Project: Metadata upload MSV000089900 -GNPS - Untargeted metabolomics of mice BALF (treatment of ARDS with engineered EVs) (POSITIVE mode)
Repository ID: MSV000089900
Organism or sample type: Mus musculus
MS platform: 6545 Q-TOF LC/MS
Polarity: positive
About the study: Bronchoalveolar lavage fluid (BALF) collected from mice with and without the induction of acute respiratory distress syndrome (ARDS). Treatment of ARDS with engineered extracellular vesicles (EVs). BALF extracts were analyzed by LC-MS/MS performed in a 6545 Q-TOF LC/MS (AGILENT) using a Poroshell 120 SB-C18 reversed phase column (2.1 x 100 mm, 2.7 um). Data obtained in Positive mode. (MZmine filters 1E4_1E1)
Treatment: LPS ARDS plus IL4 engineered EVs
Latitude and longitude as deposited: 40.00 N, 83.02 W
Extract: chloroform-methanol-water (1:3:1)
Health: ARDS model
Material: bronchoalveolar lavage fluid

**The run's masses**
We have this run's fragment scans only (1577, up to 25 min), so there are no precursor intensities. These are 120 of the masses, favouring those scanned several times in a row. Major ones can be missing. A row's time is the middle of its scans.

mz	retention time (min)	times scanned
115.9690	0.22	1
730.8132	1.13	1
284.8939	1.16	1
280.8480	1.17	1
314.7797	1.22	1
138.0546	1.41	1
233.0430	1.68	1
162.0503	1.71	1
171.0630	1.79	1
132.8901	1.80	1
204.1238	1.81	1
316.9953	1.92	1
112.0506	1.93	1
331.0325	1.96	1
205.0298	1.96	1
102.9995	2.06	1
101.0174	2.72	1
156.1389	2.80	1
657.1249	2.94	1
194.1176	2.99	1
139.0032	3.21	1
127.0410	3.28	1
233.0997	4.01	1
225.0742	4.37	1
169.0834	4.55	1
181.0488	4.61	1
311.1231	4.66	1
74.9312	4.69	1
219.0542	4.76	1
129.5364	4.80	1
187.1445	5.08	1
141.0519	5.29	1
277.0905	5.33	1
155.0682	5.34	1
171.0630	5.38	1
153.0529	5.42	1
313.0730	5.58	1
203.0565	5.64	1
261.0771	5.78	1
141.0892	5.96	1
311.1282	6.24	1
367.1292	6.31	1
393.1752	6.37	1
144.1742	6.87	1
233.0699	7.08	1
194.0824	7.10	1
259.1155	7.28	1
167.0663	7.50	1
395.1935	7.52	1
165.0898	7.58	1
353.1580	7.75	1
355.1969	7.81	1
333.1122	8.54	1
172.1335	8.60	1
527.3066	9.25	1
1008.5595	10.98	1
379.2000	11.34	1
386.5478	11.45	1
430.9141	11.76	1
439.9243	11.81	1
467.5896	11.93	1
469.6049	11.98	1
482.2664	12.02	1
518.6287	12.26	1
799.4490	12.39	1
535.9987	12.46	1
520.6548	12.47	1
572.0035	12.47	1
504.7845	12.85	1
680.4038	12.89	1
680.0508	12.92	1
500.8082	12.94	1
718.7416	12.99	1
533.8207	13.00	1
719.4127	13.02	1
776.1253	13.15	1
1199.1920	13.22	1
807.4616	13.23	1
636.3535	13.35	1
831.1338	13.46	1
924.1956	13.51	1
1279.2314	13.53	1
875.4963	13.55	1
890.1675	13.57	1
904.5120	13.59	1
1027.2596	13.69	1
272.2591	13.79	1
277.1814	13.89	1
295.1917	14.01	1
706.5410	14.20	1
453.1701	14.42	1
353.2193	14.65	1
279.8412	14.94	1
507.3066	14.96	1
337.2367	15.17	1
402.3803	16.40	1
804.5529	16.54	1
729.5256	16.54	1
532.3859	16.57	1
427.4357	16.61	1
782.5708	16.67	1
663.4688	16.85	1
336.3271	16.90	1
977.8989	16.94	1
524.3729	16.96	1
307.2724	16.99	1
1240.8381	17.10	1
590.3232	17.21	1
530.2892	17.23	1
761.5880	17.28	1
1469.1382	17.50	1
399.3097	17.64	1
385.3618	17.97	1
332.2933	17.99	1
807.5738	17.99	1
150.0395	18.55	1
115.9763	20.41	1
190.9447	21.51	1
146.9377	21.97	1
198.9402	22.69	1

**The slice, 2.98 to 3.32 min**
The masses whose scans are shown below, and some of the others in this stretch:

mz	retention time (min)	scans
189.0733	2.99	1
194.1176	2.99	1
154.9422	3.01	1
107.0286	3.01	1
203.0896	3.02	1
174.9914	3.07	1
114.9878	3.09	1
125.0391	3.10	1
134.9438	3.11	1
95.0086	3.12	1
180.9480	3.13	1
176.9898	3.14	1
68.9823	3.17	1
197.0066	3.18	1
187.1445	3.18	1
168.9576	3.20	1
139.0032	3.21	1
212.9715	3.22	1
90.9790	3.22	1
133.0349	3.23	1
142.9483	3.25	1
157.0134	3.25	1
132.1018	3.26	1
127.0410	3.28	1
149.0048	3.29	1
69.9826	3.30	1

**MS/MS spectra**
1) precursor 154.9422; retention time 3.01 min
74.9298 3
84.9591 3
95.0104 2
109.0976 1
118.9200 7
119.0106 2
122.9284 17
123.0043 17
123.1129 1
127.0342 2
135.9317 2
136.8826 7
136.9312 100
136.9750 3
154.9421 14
Reads as inorganic or metal-containing ion. Confidence 0.80.

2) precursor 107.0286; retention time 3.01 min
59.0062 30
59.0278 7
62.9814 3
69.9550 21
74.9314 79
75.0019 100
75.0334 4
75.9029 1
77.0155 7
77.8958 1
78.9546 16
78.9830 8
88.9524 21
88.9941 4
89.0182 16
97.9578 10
Neutral losses: H2O to 89.0182, CH4O to 75.0019. No confident formula. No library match.

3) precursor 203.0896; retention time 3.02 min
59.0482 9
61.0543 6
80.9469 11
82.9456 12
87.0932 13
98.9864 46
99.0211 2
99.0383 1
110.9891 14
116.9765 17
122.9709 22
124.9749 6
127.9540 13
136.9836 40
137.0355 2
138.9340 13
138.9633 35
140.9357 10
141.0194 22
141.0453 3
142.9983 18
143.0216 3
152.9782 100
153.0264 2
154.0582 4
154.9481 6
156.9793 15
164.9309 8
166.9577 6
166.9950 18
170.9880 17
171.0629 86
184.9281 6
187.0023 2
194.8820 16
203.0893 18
Neutral losses: CH4O to 171.0629. No confident formula. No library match.

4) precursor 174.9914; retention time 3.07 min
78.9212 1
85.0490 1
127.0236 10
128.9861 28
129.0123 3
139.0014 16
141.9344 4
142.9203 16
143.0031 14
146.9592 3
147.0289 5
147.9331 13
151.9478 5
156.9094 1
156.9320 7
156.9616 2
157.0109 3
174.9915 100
Reads as inorganic or metal-containing ion. A better scan would help confirm this. Confidence 0.78.

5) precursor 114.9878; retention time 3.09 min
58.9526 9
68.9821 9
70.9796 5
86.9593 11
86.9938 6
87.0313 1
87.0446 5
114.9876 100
Reads as inorganic or metal-containing ion. Confidence 0.80.

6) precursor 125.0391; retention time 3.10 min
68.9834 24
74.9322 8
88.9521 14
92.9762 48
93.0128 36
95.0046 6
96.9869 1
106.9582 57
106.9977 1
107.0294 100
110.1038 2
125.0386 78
Likely aluminium adduct ion: AlC2H10O4+. Confidence 0.79.

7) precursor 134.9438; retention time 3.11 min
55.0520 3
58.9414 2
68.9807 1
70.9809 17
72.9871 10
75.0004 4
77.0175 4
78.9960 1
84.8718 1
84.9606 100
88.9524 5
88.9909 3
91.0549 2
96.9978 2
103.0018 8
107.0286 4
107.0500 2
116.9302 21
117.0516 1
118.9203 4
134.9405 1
Reads as inorganic or metal-containing ion. Confidence 0.80.

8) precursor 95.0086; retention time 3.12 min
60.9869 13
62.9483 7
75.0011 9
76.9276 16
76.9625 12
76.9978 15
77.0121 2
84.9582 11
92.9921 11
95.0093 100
Reads as inorganic or metal-containing ion. A better scan would help confirm this. Confidence 0.72.

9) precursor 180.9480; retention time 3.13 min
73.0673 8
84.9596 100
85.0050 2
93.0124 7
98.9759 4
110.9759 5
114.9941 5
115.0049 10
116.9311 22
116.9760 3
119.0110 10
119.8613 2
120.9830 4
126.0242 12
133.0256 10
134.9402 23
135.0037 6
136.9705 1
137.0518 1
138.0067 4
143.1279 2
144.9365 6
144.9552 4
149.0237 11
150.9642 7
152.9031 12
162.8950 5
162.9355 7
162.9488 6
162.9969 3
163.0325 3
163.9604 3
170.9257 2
Reads as inorganic or metal-containing ion. Confidence 0.80.

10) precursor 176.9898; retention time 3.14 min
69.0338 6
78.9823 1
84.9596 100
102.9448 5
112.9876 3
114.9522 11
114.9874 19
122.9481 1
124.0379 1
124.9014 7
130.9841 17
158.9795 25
Reads as inorganic or metal-containing ion. Confidence 0.80.

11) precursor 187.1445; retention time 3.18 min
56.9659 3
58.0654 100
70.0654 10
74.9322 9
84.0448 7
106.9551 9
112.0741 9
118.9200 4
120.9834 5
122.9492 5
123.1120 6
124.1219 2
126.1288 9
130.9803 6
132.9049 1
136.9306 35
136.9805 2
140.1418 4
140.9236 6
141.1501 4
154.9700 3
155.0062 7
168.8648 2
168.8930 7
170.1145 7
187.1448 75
[M+H]+ of C9H18N2O2; best candidate, uncertain: 2,2,6,6-tetramethyl-4-nitropiperidine, CC1(C)CC([N+](=O)[O-])CC(C)(C)N1. Confidence 0.63. Likely class: Allyl-type 1,3-dipolar organic compounds.
Annotated peaks:
- 58.0654 C3H8N+
- 70.0654 C4H8N+
- 84.0448 C4H6NO+
- 112.0741 C6H10NO+
- 126.1288 C8H16N+
- 187.1448 precursor
Chance of each structure for C9H18N2O2 [M+H]+:
- 63% 2,2,6,6-tetramethyl-4-nitropiperidine, CC1(C)CC([N+](=O)[O-])CC(C)(C)N1
- 4% (2,2,6,6-tetramethylpiperidin-4-yl) nitrite, CC1(C)CC(ON=O)CC(C)(C)N1
- 33% none of these

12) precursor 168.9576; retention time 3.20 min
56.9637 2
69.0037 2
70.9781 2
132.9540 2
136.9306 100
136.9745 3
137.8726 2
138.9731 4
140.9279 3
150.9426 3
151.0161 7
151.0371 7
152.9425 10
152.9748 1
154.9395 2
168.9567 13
Reads as inorganic or metal-containing ion. Confidence 0.80.

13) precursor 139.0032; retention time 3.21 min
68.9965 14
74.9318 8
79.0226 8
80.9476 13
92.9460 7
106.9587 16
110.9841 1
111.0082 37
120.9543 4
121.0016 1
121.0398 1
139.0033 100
Tentative composition C6H3O4+.

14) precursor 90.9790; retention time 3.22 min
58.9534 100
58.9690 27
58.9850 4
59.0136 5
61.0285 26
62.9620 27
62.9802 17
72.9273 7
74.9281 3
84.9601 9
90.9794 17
Reads as salt cluster ion. Confidence 0.80.

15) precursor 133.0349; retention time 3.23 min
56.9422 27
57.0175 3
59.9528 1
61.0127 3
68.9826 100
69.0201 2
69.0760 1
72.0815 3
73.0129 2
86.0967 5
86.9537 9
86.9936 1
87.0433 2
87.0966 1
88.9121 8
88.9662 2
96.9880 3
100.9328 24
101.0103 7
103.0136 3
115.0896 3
Likely magnesium adduct ion: MgC3H9O4+. Confidence 0.74.

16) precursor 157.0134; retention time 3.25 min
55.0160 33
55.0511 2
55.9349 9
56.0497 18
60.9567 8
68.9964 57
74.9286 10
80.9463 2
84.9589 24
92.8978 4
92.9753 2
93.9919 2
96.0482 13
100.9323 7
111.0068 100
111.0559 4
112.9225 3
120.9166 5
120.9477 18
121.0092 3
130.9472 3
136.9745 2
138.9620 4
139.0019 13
Tentative composition C6H5O5+. Another ion of the same compound would help confirm this. Confidence 0.69.
Annotated peaks:
- 55.0160 C3H3O+
- 68.9964 C3HO2+
- 111.0068 C5H3O3+

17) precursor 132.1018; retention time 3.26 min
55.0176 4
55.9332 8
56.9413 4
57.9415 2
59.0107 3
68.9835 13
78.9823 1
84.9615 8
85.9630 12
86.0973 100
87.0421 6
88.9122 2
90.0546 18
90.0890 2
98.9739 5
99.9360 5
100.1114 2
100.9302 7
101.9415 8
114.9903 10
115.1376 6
C6H14NO2+; most likely C6H13NO2 as [M+H]+. No structure assigned. Confidence 0.94. Likely class: Carboxylic acids and derivatives.
Annotated peaks:
- 86.0973 C5H12N+
- 90.0546 C3H8NO2+
Chance of each structure for C6H13NO2 [M+H]+:
- 13% Leucine, CC(C)CC(N)C(=O)O
- 7% (pentylamino) formate, CCCCCNOC=O
- 4% Isoleucine, CCC(C)C(N)C(=O)O
- 76% none of these

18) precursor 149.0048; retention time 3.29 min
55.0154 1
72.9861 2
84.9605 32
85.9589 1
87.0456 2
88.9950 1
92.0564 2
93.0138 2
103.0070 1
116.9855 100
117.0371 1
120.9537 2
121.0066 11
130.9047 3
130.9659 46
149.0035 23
Reads as inorganic or metal-containing ion. Confidence 0.80.

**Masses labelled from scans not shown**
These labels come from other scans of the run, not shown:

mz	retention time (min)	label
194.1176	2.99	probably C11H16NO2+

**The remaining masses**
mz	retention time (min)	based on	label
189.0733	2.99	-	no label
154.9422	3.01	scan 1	probably an inorganic or metal-containing ion
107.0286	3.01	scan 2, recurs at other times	no label (perhaps background, or a peak's tail)
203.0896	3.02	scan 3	no label
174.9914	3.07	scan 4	probably an inorganic or metal-containing ion
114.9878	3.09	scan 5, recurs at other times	probably an inorganic or metal-containing ion (perhaps background, or a peak's tail)
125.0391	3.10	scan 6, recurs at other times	probably an aluminium adduct ion (perhaps background, or a peak's tail)
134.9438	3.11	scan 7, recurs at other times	probably an inorganic or metal-containing ion (perhaps background, or a peak's tail)
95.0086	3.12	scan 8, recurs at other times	probably an inorganic or metal-containing ion (perhaps background, or a peak's tail)
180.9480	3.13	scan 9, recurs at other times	probably an inorganic or metal-containing ion (perhaps background, or a peak's tail)
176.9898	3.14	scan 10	probably an inorganic or metal-containing ion
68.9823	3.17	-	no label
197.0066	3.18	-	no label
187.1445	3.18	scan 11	tentatively 2,2,6,6-tetramethyl-4-nitropiperidine, C9H18N2O2 [M+H]+, usually a lab contaminant
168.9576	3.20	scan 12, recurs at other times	probably an inorganic or metal-containing ion (perhaps background, or a peak's tail)
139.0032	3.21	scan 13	tentatively C6H3O4+
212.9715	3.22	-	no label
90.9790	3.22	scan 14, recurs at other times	probably a salt cluster ion (perhaps background, or a peak's tail)
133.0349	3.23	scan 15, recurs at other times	probably a magnesium adduct ion (perhaps background, or a peak's tail)
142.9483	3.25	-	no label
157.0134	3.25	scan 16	tentatively C6H5O5+
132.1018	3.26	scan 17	probably C6H13NO2 [M+H]+
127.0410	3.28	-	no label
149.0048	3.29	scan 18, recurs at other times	probably an inorganic or metal-containing ion (perhaps background, or a peak's tail)
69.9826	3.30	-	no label